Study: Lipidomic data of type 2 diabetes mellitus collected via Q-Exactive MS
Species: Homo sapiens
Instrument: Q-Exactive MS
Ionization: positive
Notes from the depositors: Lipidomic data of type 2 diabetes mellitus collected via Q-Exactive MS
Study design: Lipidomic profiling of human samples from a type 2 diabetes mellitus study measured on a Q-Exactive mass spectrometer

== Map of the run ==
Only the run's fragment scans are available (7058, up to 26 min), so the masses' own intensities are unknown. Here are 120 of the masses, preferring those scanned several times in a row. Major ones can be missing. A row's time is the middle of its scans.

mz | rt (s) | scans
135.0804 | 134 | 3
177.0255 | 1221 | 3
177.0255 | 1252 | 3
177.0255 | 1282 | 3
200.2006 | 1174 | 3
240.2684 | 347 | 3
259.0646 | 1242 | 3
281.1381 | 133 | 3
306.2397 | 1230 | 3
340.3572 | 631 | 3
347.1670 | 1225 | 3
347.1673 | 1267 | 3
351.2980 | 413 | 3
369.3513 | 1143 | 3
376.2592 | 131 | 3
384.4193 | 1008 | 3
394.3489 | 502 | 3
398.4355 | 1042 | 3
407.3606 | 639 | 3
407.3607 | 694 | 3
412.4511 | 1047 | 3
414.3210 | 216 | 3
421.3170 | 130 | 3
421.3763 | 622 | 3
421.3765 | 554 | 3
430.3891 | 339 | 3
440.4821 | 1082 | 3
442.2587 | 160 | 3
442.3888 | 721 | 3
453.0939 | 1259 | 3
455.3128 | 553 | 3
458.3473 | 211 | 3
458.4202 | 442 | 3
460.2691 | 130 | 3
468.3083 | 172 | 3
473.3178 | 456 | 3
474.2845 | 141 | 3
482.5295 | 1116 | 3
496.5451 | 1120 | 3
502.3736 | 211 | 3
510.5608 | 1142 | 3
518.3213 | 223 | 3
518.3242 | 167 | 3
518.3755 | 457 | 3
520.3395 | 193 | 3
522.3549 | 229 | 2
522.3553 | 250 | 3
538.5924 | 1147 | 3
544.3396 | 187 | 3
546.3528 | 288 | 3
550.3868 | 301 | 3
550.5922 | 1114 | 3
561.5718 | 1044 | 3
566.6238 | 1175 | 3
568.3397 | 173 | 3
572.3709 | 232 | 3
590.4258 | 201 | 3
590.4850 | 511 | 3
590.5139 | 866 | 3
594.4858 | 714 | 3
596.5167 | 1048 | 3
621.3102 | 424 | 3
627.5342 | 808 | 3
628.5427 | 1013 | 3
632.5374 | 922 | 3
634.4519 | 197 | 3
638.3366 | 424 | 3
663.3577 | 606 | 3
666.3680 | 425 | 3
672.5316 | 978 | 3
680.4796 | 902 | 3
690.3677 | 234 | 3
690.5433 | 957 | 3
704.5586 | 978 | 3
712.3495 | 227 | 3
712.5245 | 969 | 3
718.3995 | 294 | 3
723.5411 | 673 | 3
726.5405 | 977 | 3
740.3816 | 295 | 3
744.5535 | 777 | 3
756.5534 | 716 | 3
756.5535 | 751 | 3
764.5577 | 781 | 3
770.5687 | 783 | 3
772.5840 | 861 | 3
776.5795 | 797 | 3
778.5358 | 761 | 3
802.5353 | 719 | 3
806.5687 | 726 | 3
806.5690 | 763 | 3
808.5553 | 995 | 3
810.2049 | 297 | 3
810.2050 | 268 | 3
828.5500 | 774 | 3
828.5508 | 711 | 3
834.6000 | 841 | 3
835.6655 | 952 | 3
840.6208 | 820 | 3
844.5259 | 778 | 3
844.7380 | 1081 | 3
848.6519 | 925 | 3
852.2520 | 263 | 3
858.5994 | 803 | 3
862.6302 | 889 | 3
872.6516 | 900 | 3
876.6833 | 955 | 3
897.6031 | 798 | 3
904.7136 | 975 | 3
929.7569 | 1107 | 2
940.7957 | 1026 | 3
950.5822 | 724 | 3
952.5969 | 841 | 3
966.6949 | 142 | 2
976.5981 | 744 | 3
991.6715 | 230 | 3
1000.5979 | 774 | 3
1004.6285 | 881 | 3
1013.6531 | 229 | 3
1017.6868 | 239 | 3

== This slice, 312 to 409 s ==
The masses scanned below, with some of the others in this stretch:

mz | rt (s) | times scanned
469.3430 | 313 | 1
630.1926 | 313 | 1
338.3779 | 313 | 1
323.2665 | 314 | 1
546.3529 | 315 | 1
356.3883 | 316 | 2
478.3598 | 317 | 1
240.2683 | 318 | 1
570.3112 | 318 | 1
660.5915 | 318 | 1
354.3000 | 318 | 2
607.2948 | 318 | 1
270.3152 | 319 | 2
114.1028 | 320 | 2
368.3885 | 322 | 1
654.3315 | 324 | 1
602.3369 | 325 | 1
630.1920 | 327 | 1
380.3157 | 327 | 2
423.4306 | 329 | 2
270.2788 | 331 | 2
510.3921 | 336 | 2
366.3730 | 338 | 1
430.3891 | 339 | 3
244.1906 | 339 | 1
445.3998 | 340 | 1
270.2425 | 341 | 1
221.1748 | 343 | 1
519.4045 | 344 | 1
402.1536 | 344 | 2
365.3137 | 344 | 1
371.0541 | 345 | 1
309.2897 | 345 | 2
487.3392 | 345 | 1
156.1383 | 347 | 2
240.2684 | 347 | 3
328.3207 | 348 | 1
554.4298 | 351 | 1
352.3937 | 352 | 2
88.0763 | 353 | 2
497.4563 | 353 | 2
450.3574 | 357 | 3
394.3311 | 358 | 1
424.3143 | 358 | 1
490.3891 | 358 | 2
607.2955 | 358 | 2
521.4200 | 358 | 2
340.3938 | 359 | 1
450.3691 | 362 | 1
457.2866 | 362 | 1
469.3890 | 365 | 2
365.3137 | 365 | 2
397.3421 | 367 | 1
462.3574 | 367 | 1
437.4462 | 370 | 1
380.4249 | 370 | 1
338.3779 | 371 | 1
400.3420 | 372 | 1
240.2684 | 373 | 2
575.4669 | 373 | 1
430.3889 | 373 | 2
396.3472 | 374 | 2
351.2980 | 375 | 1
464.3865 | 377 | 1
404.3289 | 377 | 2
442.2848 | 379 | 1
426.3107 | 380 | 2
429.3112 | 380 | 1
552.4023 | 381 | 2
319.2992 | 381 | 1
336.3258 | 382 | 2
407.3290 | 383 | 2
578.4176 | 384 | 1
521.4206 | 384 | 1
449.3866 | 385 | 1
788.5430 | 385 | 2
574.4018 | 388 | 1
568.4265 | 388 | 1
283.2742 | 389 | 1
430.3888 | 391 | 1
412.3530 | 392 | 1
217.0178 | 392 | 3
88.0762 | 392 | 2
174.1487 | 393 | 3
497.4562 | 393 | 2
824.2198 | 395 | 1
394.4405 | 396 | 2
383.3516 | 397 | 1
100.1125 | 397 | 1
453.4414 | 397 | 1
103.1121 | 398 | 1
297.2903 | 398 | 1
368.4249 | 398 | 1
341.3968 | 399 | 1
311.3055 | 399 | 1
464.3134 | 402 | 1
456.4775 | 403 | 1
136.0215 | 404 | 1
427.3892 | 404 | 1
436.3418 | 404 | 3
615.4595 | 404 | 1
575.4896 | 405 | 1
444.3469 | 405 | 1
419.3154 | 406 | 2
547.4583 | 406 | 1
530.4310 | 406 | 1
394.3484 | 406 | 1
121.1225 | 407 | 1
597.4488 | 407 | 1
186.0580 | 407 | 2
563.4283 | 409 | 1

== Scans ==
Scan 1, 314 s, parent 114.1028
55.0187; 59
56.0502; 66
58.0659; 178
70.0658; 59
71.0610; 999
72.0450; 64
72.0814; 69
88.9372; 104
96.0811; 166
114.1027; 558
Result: C5H12N3+; most likely C5H11N3 as [M+H]+. No structure assigned. (p = 0.73).
Assigned peaks:
114.1027 precursor
72.0814 C4H10N+ (CH2N2 lost)
71.0610 C3H7N2+ (C2H5N lost)
70.0658 C4H8N+ (CH4N2 lost)
58.0659 C3H8N+ (C2H4N2 lost)
56.0502 C3H6N+ (C2H6N2 lost)

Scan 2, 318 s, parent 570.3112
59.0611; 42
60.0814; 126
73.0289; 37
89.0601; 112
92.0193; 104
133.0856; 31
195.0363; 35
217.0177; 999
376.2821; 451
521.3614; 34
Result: Low-mass fragments fit 89.0601 C4H9O2+, 60.0814 C3H10N+. Formula: undetermined. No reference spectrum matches.

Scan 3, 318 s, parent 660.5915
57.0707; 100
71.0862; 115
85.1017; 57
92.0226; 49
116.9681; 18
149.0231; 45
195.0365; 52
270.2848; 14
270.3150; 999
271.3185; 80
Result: Ion formula probably C42H78NO4+.

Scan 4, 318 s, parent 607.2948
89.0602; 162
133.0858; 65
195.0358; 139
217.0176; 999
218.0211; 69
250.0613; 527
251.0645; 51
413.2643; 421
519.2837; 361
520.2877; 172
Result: Low-mass fragments fit 133.0858 C6H13O3+, 89.0602 C4H9O2+. Formula: undetermined. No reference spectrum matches.

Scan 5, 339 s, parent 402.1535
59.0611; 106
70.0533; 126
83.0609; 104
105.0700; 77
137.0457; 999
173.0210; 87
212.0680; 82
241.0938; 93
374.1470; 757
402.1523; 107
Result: Low-mass fragments fit 137.0457 C5H5N4O+, 105.0700 C8H9+, 83.0609 C4H7N2+. Formula: undetermined. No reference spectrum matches.

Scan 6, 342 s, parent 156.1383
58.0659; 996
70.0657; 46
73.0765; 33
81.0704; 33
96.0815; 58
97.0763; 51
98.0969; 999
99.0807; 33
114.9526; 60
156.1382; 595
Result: Tentatively Triacetonamine, CC1(C)CC(=O)CC(C)(C)N1 (C9H17NO, [M+H]+). (p = 0.66).
Ranked candidates for C9H17NO [M+H]+:
Triacetonamine, CC1(C)CC(=O)CC(C)(C)N1 (66%)
other (34%)
Assigned peaks:
156.1382 precursor
98.0969 C6H12N+ (C3H6O lost)
96.0815 C6H10N+ (C3H8O lost)
70.0657 C4H8N+ (C5H10O lost)
58.0659 C3H8N+ (C6H10O lost)

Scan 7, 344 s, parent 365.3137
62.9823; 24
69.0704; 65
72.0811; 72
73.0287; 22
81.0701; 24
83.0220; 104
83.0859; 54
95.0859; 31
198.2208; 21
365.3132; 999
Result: Low-mass fragments fit 95.0859 C7H11+, 83.0859 C6H11+, 81.0701 C6H9+, 73.0287 C3H5O2+, 72.0811 C4H10N+, 69.0704 C5H9+. Formula: undetermined. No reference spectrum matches.

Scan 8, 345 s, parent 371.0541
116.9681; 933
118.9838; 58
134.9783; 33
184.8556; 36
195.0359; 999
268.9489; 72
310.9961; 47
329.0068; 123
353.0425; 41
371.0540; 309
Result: Reads as metal adduct ion. (p = 0.78)

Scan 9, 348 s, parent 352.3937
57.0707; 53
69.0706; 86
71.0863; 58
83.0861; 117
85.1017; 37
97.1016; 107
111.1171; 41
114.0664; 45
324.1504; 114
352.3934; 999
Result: Ion formula probably C24H50N+. (p = 0.61).
Assigned peaks:
352.3934 precursor
111.1171 C8H15+
97.1016 C7H13+
85.1017 C6H13+
83.0861 C6H11+
71.0863 C5H11+
69.0706 C5H9+
57.0707 C4H9+

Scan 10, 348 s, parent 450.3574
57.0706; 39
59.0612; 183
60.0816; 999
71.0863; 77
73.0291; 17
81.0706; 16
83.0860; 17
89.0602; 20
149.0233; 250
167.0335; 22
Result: Ion formula probably C27H48NO4+. This scan alone may not settle the call. (p = 0.73).
Assigned peaks:
149.0233 C8H5O3+
71.0863 C5H11+

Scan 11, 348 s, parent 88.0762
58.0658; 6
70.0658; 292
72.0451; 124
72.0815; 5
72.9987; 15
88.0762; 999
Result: C4H10NO+; most likely C4H9NO as [M+H]+. No structure assigned. (p = 0.83).
Assigned peaks:
88.0762 precursor
72.0451 C3H6NO+ (CH4 lost)
70.0658 C4H8N+ (H2O lost)

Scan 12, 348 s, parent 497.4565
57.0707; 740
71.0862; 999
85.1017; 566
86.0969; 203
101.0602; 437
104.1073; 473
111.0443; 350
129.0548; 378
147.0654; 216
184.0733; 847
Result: Low-mass fragments fit 147.0654 C6H11O4+, 129.0548 C6H9O3+, 111.0443 C6H7O2+, 104.1073 C5H14NO+, 101.0602 C5H9O2+, 86.0969 C5H12N+, 85.1017 C6H13+. Formula: undetermined. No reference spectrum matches.

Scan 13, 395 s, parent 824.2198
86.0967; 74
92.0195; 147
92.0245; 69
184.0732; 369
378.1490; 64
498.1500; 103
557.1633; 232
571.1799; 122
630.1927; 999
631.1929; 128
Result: Low-mass fragments fit 92.0245 C4H2N3+, 86.0967 C5H12N+. Formula: undetermined. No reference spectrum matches.

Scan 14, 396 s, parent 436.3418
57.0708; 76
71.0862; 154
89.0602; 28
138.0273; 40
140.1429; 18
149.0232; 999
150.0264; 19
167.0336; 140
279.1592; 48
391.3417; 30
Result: C26H46NO4+; most likely C26H42O4 as [M+NH4]+. No structure assigned. (p = 0.91).
Ranked candidates for C26H42O4 [M+NH4]+:
Dinonyl phthalate, CCCCCCCCCOC(=O)c1ccccc1C(=O)OCCCCCCCCC (11%)
Octyl decyl phthalate, CCCCCCCCCCOC(=O)c1ccccc1C(=O)OCCCCCCCC (5%)
1-O-heptyl 2-O-undecyl benzene-1,2-dicarboxylate, CCCCCCCCCCCOC(=O)c1ccccc1C(=O)OCCCCCCC (4%)
bis(2-ethylheptyl) benzene-1,2-dicarboxylate, CCCCCC(CC)COC(=O)c1ccccc1C(=O)OCC(CC)CCCCC (3%)
other (77%)
Assigned peaks:
279.1592 C16H23O4+ (C10H23N lost)
167.0336 C8H7O4+
149.0232 C8H5O3+
71.0862 C5H11+
57.0708 C4H9+

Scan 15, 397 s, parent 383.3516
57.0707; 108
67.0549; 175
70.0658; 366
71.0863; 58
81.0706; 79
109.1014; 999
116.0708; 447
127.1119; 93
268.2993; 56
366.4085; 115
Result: Low-mass fragments fit 127.1119 C8H15O+, 116.0708 C5H10NO2+, 109.1014 C8H13+, 81.0706 C6H9+, 70.0658 C4H8N+. Formula: undetermined. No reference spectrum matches.

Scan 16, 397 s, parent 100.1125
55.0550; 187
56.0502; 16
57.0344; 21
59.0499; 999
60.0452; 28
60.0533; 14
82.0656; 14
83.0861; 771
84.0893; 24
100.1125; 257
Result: Composition C6H14N+; not identified further.

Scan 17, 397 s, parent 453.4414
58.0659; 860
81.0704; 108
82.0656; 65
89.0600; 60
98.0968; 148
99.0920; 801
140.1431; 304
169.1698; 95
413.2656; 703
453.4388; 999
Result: Low-mass fragments fit 99.0920 C5H11N2+, 98.0968 C6H12N+, 89.0600 C4H9O2+, 82.0656 C5H8N+, 81.0704 C6H9+. Formula: undetermined. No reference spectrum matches.

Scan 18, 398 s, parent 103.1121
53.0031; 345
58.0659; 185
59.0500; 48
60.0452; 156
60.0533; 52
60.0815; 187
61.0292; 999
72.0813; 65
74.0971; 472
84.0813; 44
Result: Low-mass fragments fit 74.0971 C4H12N+, 72.0813 C4H10N+. Formula: undetermined. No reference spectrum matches.

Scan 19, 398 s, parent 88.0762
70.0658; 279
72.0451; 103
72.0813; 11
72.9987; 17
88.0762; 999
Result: C4H10NO+; most likely C4H9NO as [M+H]+. No structure assigned. (p = 0.83).
Assigned peaks:
88.0762 precursor
72.0451 C3H6NO+ (CH4 lost)
70.0658 C4H8N+ (H2O lost)

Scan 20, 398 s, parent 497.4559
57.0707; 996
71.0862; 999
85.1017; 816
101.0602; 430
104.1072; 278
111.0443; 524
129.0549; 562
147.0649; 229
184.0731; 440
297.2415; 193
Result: Low-mass fragments fit 129.0549 C6H9O3+, 111.0443 C6H7O2+, 104.1072 C5H14NO+, 101.0602 C5H9O2+, 85.1017 C6H13+, 71.0862 C5H11+. Formula: undetermined. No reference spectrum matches.

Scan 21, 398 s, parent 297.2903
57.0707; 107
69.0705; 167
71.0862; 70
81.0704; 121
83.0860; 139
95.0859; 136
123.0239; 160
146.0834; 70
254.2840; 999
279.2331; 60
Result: Tentatively [(Z)-heptadec-8-enyl]urea, CCCCCCCCC=CCCCCCCCNC(N)=O or a related isomer (C18H36N2O, [M+H]+). (p = 0.52).
Assigned peaks:
254.2840 C17H36N+ (HNCO lost)
95.0859 C7H11+
83.0860 C6H11+
81.0704 C6H9+
71.0862 C5H11+
69.0705 C5H9+
57.0707 C4H9+

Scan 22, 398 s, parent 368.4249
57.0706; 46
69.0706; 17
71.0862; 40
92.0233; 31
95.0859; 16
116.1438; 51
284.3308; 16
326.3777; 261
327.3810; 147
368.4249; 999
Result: Composition C25H54N+; not identified further.

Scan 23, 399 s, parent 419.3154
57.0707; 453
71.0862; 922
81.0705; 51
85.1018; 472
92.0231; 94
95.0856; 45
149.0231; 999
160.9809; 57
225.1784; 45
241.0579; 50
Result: C26H43O4+; most likely C26H42O4 as [M+H]+. No structure assigned. (p = 0.96).
Assigned peaks:
149.0231 C8H5O3+
95.0856 C7H11+
85.1018 C6H13+
81.0705 C6H9+
71.0862 C5H11+
57.0707 C4H9+

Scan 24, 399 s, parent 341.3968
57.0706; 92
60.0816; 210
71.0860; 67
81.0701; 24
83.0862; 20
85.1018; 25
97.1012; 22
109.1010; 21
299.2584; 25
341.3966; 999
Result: Ion formula probably C23H50N+. What was isolated is the M+1 isotope of that ion. (p = 0.72)

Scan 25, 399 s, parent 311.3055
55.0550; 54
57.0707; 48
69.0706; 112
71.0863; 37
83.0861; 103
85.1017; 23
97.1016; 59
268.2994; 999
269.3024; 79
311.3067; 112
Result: Composition C19H39N2O+; not identified further.

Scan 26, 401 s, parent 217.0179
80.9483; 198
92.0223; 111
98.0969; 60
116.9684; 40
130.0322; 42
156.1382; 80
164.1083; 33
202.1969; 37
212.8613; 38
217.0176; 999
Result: Reads as inorganic or metal-containing ion. This scan alone may not settle the call. (p = 0.78)

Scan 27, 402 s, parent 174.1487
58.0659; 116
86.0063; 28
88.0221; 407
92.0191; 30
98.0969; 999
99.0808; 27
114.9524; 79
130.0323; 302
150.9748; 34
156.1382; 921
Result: Composition C9H20NO2+; not identified further. (p = 1.00).
Assigned peaks:
156.1382 C9H18NO+ (H2O lost)
98.0969 C6H12N+ (C3H8O2 lost)
58.0659 C3H8N+ (C6H12O2 lost)

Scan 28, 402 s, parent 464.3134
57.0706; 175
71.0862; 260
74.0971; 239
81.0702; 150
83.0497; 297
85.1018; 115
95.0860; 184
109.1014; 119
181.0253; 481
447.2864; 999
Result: Low-mass fragments fit 109.1014 C8H13+, 95.0860 C7H11+, 85.1018 C6H13+, 83.0497 C5H7O+, 81.0702 C6H9+, 74.0971 C4H12N+, 71.0862 C5H11+. Formula: undetermined. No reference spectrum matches.

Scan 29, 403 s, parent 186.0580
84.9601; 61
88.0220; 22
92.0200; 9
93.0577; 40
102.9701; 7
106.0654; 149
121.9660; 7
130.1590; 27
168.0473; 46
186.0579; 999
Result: Ion formula probably C8H12NO2S+. This spectrum alone may not be enough to confirm it. (p = 0.57).
Assigned peaks:
186.0579 precursor
168.0473 C8H10NOS+ (H2O lost)
106.0654 C7H8N+ (CH4O2S lost)
93.0577 C6H7N+•
88.0220 C3H6NS+ (C5H6O2 lost)

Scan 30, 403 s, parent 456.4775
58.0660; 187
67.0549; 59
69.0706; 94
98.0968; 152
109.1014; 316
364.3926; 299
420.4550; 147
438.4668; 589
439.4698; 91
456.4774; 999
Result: Ion formula probably C29H62NO2+. (p = 0.74).
Assigned peaks:
456.4774 precursor
438.4668 C29H60NO+ (H2O lost)
109.1014 C8H13+
98.0968 C6H12N+
69.0706 C5H9+
67.0549 C5H7+
58.0660 C3H8N+

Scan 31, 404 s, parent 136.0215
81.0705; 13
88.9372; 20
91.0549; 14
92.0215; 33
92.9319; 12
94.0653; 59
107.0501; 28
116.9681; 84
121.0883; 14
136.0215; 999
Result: Ion formula probably C7H6NS+. This spectrum alone may not be enough to confirm it.

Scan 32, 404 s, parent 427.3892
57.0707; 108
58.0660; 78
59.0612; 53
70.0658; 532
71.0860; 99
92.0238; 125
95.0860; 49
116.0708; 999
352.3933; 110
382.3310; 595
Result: C25H51N2O3+; most likely C25H47NO3 as [M+NH4]+. No structure assigned. (p = 0.81). Likely class: Carboxylic acids and derivatives.
Assigned peaks:
116.0708 C5H10NO2+
95.0860 C7H11+
71.0860 C5H11+
70.0658 C4H8N+
59.0612 C2H7N2+
58.0660 C3H8N+
57.0707 C4H9+

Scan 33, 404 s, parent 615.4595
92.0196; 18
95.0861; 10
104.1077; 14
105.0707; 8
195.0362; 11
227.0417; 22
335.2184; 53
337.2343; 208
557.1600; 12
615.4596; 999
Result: Ion formula probably C36H64NaO6+.

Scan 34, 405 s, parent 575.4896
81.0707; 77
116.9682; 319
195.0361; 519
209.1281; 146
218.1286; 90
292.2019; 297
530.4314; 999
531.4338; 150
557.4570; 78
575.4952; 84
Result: Ion formula probably C34H63N4O3+. This spectrum alone may not be enough to confirm it. (p = 0.62).
Assigned peaks:
575.4952 precursor
530.4314 C32H56N3O3+ (C2H7N lost)
292.2019 C16H26N3O2+
218.1286 C12H16N3O+
209.1281 C11H17N2O2+
81.0707 C6H9+

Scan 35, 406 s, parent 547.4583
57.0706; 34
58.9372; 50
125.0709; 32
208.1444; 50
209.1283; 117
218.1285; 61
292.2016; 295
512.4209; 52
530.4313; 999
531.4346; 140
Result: C32H59N4O3+; most likely C32H55N3O3 as [M+NH4]+. No structure assigned.

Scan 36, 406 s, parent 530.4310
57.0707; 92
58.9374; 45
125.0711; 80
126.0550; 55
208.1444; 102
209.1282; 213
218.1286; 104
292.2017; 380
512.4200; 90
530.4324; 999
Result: Comes out with scan 35, and the two masses fit one molecule, C32H55N3O3, as [M+NH4]+ there and [M+H]+ here. That would make the ion C32H56N3O3+.
Assigned peaks:
530.4324 precursor
218.1286 C12H16N3O+
209.1282 C11H17N2O2+
208.1444 C11H18N3O+
126.0550 C6H8NO2+
125.0711 C6H9N2O+
57.0707 C4H9+

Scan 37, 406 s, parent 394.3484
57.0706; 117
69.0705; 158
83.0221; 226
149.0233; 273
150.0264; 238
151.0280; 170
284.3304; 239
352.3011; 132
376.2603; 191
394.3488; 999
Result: Low-mass fragments fit 149.0233 C8H5O3+, 69.0705 C5H9+. Formula: undetermined. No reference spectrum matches.

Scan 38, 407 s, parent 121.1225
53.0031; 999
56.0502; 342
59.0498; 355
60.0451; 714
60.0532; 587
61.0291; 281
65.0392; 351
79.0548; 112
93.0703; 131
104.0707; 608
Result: Formula: undetermined. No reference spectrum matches.

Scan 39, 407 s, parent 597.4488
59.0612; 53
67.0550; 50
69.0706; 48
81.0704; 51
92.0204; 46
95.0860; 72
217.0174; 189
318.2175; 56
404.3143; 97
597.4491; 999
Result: Composition C36H62NaO5+; not identified further. This ion alone may not settle the call.

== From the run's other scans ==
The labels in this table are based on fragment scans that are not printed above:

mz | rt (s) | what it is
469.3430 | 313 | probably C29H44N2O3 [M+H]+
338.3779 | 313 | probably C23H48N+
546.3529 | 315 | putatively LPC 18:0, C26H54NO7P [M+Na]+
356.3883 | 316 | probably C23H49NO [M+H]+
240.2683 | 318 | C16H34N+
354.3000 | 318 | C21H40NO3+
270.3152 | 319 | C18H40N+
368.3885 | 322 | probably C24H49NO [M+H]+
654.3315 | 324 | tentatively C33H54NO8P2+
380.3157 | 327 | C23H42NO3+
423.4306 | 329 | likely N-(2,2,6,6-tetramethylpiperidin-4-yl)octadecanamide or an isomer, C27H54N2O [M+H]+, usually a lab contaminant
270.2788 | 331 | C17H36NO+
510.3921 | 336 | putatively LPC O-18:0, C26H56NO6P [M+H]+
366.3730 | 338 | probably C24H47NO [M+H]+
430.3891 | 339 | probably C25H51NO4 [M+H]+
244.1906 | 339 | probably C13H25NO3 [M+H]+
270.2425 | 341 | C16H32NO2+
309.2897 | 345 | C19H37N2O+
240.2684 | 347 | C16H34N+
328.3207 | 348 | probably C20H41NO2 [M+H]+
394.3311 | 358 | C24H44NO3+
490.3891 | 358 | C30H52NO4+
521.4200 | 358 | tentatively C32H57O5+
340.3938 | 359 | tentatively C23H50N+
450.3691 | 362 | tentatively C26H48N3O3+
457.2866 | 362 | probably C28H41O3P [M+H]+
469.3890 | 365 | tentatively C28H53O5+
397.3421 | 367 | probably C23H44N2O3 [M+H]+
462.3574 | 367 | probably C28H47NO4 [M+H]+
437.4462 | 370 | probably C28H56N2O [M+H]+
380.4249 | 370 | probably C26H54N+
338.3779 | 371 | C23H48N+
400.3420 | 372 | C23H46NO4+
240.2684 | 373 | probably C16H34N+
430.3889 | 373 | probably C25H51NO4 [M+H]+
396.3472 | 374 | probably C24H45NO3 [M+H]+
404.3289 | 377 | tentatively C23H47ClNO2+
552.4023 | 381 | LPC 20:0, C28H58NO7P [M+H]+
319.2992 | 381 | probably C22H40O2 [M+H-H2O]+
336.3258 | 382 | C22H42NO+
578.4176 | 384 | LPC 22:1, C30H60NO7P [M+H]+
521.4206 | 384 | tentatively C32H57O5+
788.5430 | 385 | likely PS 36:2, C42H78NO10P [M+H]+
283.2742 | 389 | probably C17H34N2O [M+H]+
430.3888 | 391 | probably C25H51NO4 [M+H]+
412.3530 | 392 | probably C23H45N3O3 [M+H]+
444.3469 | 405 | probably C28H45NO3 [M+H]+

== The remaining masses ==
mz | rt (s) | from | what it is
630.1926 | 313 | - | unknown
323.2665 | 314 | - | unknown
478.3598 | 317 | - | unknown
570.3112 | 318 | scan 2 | unknown
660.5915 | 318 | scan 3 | tentatively C42H78NO4+
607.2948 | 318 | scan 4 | unknown
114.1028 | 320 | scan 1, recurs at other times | probably C5H11N3 [M+H]+ (perhaps background, or a peak's tail)
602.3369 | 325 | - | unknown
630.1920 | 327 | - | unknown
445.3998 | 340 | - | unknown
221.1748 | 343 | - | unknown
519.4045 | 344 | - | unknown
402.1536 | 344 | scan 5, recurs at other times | unknown (perhaps background, or a peak's tail)
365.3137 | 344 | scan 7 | unknown
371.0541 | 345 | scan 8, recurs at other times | probably a metal adduct ion (perhaps background, or a peak's tail)
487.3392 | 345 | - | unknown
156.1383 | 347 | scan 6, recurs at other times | tentatively Triacetonamine, C9H17NO [M+H]+, usually a lab contaminant (perhaps background, or a peak's tail)
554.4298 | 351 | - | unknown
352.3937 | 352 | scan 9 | tentatively C24H50N+
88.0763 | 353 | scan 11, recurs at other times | probably C4H9NO [M+H]+ (perhaps background, or a peak's tail)
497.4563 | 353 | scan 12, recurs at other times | unknown (perhaps background, or a peak's tail)
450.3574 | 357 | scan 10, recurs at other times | tentatively C27H48NO4+ (perhaps background, or a peak's tail)
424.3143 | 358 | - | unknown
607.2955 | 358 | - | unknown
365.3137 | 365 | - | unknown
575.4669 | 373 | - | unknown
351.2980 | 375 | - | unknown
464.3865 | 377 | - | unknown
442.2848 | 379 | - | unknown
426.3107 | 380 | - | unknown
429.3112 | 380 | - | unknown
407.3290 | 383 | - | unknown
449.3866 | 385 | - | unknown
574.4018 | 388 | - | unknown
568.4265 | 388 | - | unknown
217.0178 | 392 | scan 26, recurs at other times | probably an inorganic or metal-containing ion (perhaps background, or a peak's tail)
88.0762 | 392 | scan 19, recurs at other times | probably C4H9NO [M+H]+ (perhaps background, or a peak's tail)
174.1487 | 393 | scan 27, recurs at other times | C9H20NO2+ (perhaps background, or a peak's tail)
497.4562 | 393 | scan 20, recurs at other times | unknown (perhaps background, or a peak's tail)
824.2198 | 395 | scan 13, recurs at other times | unknown (perhaps background, or a peak's tail)
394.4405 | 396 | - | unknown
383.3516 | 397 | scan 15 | unknown
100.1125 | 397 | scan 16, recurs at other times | probably C6H14N+ (perhaps background, or a peak's tail)
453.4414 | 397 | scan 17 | unknown
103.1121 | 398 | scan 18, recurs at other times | unknown (perhaps background, or a peak's tail)
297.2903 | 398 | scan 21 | tentatively [(Z)-heptadec-8-enyl]urea or an isomer, C18H36N2O [M+H]+
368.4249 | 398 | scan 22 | probably C25H54N+
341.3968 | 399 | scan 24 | perhaps an isotope peak of C23H50N+
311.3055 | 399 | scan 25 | probably C19H39N2O+
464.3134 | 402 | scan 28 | unknown
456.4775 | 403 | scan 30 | tentatively C29H62NO2+
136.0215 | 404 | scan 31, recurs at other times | tentatively C7H6NS+ (perhaps background, or a peak's tail)
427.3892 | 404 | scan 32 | probably C25H47NO3 [M+NH4]+
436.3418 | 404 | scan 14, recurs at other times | probably C26H42O4 [M+NH4]+ (perhaps background, or a peak's tail)
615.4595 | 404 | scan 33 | tentatively C36H64NaO6+
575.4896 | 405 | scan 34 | tentatively C34H63N4O3+
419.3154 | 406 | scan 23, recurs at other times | probably C26H42O4 [M+H]+ (perhaps background, or a peak's tail)
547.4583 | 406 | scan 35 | probably C32H55N3O3 [M+NH4]+
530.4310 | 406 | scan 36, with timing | probably [M+H]+ of the molecule that gives 547.4583 (C32H55N3O3)
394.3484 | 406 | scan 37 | unknown
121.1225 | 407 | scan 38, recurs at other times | unknown (perhaps background, or a peak's tail)
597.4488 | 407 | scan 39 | probably C36H62NaO5+
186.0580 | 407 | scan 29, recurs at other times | tentatively C8H12NO2S+ (perhaps background, or a peak's tail)
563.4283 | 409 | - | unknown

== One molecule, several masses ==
- At 406 s, 2 masses probably come from one molecule, C32H55N3O3: 547.4583 [M+NH4]+ and 530.4310 [M+H]+.